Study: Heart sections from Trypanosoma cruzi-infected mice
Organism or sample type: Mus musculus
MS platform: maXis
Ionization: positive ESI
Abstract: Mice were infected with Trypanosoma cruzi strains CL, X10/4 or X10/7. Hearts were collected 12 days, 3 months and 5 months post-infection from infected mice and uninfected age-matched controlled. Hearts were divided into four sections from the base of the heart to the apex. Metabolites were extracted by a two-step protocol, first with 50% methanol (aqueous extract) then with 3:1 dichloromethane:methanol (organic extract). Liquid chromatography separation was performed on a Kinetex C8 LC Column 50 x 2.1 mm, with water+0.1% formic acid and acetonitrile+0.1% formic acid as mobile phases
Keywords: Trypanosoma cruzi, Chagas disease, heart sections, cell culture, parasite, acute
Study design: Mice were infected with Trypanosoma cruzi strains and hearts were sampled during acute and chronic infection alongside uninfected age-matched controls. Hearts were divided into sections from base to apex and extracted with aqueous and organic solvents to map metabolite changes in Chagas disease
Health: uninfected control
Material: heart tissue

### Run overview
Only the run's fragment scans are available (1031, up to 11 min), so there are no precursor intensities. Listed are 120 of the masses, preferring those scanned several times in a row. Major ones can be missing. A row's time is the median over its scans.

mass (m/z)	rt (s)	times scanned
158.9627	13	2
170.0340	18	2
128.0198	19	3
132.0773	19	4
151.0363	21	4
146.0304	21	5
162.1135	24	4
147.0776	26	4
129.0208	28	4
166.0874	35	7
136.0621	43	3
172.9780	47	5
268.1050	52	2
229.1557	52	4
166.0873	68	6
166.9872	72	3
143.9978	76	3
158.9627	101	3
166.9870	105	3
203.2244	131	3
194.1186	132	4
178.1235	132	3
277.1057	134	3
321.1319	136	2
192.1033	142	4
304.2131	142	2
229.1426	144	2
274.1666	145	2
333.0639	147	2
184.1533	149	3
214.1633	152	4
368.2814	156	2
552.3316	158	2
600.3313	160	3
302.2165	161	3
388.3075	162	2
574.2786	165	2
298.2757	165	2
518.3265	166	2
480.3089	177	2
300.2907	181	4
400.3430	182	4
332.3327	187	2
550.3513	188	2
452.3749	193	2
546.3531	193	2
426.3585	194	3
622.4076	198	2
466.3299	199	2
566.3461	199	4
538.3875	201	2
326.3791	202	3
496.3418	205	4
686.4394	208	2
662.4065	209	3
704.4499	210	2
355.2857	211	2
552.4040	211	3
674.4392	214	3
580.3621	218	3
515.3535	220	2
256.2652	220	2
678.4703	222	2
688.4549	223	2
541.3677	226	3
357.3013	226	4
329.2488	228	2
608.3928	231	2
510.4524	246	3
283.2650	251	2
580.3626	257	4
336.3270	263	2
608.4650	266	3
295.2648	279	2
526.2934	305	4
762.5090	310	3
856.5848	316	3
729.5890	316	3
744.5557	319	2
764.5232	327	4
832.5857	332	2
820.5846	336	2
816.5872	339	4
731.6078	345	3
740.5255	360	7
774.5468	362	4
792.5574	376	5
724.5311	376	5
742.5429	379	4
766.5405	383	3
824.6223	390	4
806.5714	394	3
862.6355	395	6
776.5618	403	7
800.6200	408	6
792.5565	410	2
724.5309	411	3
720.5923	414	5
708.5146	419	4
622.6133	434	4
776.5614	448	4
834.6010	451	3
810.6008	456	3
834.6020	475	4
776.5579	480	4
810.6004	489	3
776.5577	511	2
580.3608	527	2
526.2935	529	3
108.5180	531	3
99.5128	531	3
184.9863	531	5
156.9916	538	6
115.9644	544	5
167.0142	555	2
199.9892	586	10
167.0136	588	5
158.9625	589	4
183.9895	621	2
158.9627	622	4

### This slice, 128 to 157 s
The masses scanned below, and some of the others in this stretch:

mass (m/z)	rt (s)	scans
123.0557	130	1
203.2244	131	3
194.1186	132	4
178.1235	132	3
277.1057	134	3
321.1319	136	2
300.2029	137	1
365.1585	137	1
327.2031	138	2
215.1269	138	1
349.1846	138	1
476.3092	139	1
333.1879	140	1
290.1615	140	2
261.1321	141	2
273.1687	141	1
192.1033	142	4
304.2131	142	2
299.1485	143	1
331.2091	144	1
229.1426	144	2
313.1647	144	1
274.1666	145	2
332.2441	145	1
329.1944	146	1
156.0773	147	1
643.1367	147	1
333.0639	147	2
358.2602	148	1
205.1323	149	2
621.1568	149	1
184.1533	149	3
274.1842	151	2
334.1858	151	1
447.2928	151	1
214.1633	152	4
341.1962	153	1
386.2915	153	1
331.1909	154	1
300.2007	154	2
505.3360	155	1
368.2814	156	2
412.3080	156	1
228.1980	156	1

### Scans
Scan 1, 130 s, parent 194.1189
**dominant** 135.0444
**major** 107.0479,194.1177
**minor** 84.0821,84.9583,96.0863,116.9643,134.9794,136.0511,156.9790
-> Tentative composition C11H16NO2+. This scan alone may not settle the call. (p = 0.90).
Peaks:
- 194.1177 C11H16NO2+ (precursor)
- 135.0444 C8H7O2+ loss of C3H9N
- 84.0821 C5H10N+

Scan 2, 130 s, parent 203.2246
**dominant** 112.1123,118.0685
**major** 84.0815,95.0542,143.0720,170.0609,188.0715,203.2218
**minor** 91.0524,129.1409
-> Ion formula C10H27N4+; adduct and structure open. This scan alone may not settle the call. Much of the strong signal is not assigned to this ion.

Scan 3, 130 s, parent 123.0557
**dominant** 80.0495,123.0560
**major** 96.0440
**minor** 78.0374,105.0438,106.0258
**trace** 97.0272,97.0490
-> Likely Nicotinamide, NC(=O)c1cccnc1 (C6H6N2O, [M+H]+). (p = 0.90).
Peaks:
- 123.0560 C6H7N2O+ (precursor)
- 105.0438 C6H5N2+ loss of H2O
- 96.0440 C5H6NO+ loss of HCN
- 80.0495 C5H6N+ loss of HNCO
Candidates for C6H6N2O [M+H]+, with the chance of each:
- Nicotinamide, NC(=O)c1cccnc1: 90%
- not listed: 10%

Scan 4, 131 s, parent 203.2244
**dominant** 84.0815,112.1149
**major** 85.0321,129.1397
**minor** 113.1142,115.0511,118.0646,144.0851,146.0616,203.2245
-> Likely Spermine, NCCCNCCCCNCCCN (C10H26N4, [M+H]+). This scan alone may not settle the call. (p = 0.81).
Peaks:
- 203.2245 C10H27N4+ (precursor)
- 129.1397 C7H17N2+ (*CCCCNCCCN)
- 84.0815 C5H10N+
Candidates for C10H26N4 [M+H]+, with the chance of each:
- Spermine, NCCCNCCCCNCCCN: 81%
- not listed: 19%

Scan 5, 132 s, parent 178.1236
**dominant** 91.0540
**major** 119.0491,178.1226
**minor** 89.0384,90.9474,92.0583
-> Ion formula C11H16NO+; adduct and structure open. This scan alone may not settle the call. (p = 0.96).
Peaks:
- 178.1226 C11H16NO+ (precursor)
- 119.0491 C8H7O+ loss of C3H9N
- 91.0540 C7H7+ loss of C4H9NO
- 89.0384 C7H5+ loss of C4H11NO
Candidates for C11H16NO [M]+, with the chance of each:
- (2-formylphenyl)methyl-trimethylazanium, C[N+](C)(C)Cc1ccccc1C=O: 18%
- trimethyl(phenacyl)azanium, C[N+](C)(C)CC(=O)c1ccccc1: 16%
- trimethyl-(4-methylbenzoyl)azanium, Cc1ccc(C(=O)[N+](C)(C)C)cc1: 10%
- not listed: 56%

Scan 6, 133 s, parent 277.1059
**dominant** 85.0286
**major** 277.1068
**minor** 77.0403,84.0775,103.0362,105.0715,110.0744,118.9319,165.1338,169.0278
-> Tentative composition C15H17O5+. This scan alone may not settle the call. (p = 0.78).
Peaks:
- 277.1068 C15H17O5+ (precursor)
- 105.0715 C8H9+
- 85.0286 C4H5O2+

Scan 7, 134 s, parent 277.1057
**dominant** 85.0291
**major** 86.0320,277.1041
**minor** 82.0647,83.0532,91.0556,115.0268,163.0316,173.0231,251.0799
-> Tentative composition C15H17O5+. This scan alone may not settle the call. (p = 0.79).
Peaks:
- 91.0556 C7H7+
- 85.0291 C4H5O2+

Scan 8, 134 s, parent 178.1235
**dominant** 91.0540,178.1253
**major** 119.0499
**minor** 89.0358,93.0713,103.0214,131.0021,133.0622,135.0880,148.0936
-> Candidate ion formulas, none certain: C11H16NO+, score 0.63. The first would be C11H15NO as [M+H]+. If C11H16NO+: peaks explained: 119.0499 C8H7O+, 93.0713 C7H9+, 91.0540 C7H7+. Neutral losses: C3H9N to 119.0499.

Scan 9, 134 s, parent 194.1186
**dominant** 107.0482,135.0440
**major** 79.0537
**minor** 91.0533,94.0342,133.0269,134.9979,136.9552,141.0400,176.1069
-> Ion C11H16NO2+, likely [M+H]+ of C11H15NO2; structure open. (p = 0.82).
Peaks:
- 176.1069 C11H14NO+ loss of H2O
- 135.0440 C8H7O2+ loss of C3H9N
- 107.0482 C7H7O+ loss of C4H9NO
- 91.0533 C7H7+
- 79.0537 C6H7+

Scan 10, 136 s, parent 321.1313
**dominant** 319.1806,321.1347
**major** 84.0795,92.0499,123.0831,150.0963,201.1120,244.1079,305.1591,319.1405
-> By mass alone: 92.0499 C6H6N+, 84.0795 C5H10N+. Commonly read as 84.0795 (lysine or pipecolate immonium), though other structures fit.

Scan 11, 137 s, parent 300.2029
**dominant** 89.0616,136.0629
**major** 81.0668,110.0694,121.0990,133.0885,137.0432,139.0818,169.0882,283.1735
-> Tentative composition C12H30NO7+. The call may need more than this one scan. Much of the strong signal is not assigned to this ion.

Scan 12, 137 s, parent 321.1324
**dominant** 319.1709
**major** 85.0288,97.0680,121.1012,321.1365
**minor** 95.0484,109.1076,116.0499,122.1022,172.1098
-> By mass alone: 116.0499 C8H6N+, 85.0288 C4H5O2+.

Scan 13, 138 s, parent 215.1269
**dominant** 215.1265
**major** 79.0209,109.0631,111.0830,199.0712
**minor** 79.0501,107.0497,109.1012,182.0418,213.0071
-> Unassigned.

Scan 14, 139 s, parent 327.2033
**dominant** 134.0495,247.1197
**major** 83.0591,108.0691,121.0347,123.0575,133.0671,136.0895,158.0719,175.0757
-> Tentative composition C14H31O8+. The call may need more than this one scan. Much of the strong signal is not assigned to this ion.

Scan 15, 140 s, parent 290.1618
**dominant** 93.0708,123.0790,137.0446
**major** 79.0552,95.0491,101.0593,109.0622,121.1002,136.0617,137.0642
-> Tentative composition C13H24NO6+. This scan alone may not settle the call. (p = 0.78).
Peaks:
- 137.0446 C4H9O5+
- 136.0617 C4H10NO4+
- 121.1002 C9H13+
- 101.0593 C5H9O2+
- 95.0491 C6H7O+
- 93.0708 C7H9+
- 79.0552 C6H7+

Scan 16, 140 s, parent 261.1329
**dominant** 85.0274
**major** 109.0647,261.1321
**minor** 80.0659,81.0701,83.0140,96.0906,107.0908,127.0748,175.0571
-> Candidate ion formulas, none certain: C12H21O6+, score 0.47. By mass alone: 83.0140 C4H3O2+, 81.0701 C6H9+.

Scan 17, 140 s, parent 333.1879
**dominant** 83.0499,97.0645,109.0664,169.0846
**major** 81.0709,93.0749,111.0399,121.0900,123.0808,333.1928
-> By mass alone: 109.0664 C7H9O+, 81.0709 C6H9+.

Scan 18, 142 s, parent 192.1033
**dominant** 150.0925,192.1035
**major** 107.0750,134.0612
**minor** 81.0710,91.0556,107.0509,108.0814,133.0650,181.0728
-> Tentative composition C11H14NO2+. (p = 0.79).
Peaks:
- 192.1035 C11H14NO2+ (precursor)
- 150.0925 C9H12NO+ loss of C2H2O
- 134.0612 C8H8NO+ loss of C3H6O
- 133.0650 C9H9O+ loss of C2H5NO
- 108.0814 C7H10N+ loss of C4H4O2
- 91.0556 C7H7+
- 81.0710 C6H9+

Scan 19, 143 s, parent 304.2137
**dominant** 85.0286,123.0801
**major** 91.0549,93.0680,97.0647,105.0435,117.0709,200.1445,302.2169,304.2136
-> Ion formula C15H30NO5+; adduct and structure open. This scan alone may not settle the call. (p = 0.93).
Peaks:
- 304.2136 C15H30NO5+ (precursor)
- 200.1445 C14H18N+
- 123.0801 C8H11O+
- 117.0709 C9H9+
- 97.0647 C6H9O+
- 91.0549 C7H7+
- 85.0286 C4H5O2+

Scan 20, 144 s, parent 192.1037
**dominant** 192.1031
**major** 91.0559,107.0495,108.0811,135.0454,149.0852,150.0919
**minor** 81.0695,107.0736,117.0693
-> Tentative composition C11H14NO2+. (p = 0.50).
Peaks:
- 192.1031 C11H14NO2+ (precursor)
- 150.0919 C9H12NO+ loss of C2H2O
- 135.0454 C8H7O2+ loss of C3H7N
- 117.0693 C9H9+ loss of C2H5NO2
- 108.0811 C7H10N+ loss of C4H4O2
- 107.0495 C7H7O+ loss of C4H7NO
- 81.0695 C6H9+

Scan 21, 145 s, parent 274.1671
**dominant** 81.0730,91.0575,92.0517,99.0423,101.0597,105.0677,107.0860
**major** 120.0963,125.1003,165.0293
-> By mass alone: 107.0860 C8H11+.

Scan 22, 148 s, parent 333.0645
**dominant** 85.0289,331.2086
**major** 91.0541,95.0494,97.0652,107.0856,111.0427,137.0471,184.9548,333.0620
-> [M+Na]+ of C12H14N4O4S; probably Sulfadimethoxine, COc1cc(NS(=O)(=O)c2ccc(N)cc2)nc(OC)n1 or a near isomer. This ion alone may not settle the call. (p = 0.74).
Peaks:
- 333.0620 C12H14N4NaO4S+ (precursor)
- 137.0471 C5H5N4O+
- 111.0427 C4H8NaO2+
- 107.0856 C8H11+
- 97.0652 C6H9O+
- 95.0494 C6H7O+
- 91.0541 C7H7+
- 85.0289 C4H5O2+

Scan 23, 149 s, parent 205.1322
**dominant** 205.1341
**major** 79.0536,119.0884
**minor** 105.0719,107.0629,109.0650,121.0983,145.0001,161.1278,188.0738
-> Ion formula C12H17N2O+; adduct and structure open. This scan alone may not settle the call.

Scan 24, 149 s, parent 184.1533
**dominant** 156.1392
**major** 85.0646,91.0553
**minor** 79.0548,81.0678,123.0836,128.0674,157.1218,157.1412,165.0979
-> No annotation.

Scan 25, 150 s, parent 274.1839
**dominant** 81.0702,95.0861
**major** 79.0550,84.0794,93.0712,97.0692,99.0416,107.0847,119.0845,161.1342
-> Candidate ion formulas, none certain: C14H28NO2S+, score 0.50. By mass alone: 95.0861 C7H11+, 93.0712 C7H9+, 81.0702 C6H9+.

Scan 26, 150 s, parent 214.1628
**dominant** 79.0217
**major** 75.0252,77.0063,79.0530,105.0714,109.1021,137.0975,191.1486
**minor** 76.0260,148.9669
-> By mass alone: 109.1021 C8H13+.

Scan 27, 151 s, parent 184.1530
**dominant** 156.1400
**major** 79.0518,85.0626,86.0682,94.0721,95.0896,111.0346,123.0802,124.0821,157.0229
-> Unassigned.

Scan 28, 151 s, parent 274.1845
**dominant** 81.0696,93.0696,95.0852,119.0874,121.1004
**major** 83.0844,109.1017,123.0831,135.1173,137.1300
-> Candidate ion formulas, none certain: C14H28NO2S+, score 0.27. By mass alone: 109.1017 C8H13+, 83.0844 C6H11+.

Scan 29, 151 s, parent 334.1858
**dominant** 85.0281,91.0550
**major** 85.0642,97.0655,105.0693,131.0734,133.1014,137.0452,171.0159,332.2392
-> Tentative composition C15H28NO7+. The call may need more than this one scan. (p = 0.53).
Peaks:
- 137.0452 C4H9O5+
- 133.1014 C10H13+
- 105.0693 C8H9+
- 97.0655 C6H9O+
- 91.0550 C7H7+
- 85.0642 C5H9O+
- 85.0281 C4H5O2+

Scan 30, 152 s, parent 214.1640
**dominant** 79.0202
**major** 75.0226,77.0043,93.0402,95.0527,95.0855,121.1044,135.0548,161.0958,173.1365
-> By mass alone: 95.0855 C7H11+.

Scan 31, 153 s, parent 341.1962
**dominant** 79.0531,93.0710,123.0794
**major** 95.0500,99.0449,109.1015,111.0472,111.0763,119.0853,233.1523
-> Tentative composition C18H29O6+. (p = 0.58).
Peaks:
- 233.1523 C15H21O2+
- 123.0794 C8H11O+
- 119.0853 C9H11+
- 109.1015 C8H13+
- 99.0449 C5H7O2+
- 95.0500 C6H7O+
- 93.0710 C7H9+
- 79.0531 C6H7+

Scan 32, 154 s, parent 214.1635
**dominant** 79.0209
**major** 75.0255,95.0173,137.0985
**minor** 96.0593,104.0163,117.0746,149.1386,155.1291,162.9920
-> By mass alone: 149.1386 C5H17N4O+.

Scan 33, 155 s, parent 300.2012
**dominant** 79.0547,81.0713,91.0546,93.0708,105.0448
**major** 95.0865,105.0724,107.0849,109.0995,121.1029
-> Tentative composition C16H30NO2S+. This scan alone may not settle the call. (p = 0.63).
Peaks:
- 107.0849 C8H11+
- 105.0724 C5H13S+
- 95.0865 C7H11+
- 93.0708 C7H9+
- 91.0546 C7H7+
- 81.0713 C6H9+
- 79.0547 C6H7+

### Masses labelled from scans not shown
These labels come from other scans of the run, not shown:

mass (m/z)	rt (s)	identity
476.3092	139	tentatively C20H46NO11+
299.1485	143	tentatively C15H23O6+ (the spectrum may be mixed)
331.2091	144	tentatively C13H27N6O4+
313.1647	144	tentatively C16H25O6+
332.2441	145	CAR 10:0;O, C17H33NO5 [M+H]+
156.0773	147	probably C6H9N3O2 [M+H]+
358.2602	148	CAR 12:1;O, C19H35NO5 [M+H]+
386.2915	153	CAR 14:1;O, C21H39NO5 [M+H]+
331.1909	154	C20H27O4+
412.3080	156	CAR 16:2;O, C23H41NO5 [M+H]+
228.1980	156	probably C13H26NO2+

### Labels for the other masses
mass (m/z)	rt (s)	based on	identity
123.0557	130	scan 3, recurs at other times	likely Nicotinamide, C6H6N2O [M+H]+ (perhaps background, or a peak's tail)
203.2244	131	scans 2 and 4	likely Spermine, C10H26N4 [M+H]+
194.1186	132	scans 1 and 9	probably C11H15NO2 [M+H]+
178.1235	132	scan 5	probably C11H16NO+
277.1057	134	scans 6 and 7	tentatively C15H17O5+
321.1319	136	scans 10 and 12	unlabelled
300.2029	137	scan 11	tentatively C12H30NO7+ (the spectrum may be mixed)
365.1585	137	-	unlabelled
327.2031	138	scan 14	tentatively C14H31O8+ (the spectrum may be mixed)
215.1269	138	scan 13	unlabelled
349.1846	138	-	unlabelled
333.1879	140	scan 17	unlabelled
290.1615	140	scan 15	tentatively C13H24NO6+
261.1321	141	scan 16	unlabelled
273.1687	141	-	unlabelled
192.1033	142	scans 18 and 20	tentatively C11H14NO2+
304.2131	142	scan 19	probably C15H30NO5+
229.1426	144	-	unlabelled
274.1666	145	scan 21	unlabelled
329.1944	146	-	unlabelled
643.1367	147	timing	probably [2M+Na]+ of the molecule that gives 333.0639 (likely Sulfadimethoxine or an isomer), often an added standard
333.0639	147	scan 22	likely Sulfadimethoxine or an isomer, C12H14N4O4S [M+Na]+, often an added standard
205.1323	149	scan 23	probably C12H17N2O+
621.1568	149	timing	probably [2M+H]+ of the molecule that gives 333.0639 (likely Sulfadimethoxine or an isomer), often an added standard
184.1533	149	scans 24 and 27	unlabelled
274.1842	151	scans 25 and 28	unlabelled
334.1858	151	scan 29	tentatively C15H28NO7+
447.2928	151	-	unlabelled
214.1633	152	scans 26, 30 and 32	unlabelled
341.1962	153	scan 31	tentatively C18H29O6+
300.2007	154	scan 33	tentatively C16H30NO2S+
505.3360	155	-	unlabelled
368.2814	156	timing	probably [M+H-H2O]+ of the molecule that gives 386.2915 (CAR 14:1;O)

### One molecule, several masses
- At 147 s, 3 masses probably come from one molecule, likely Sulfadimethoxine or an isomer (C12H14N4O4S), often an added standard: 333.0639 [M+Na]+, 621.1568 [2M+H]+ and 643.1367 [2M+Na]+.
- At 153 s, 2 masses probably come from one molecule, CAR 14:1;O (C21H39NO5): 386.2915 [M+H]+ and 368.2814 [M+H-H2O]+.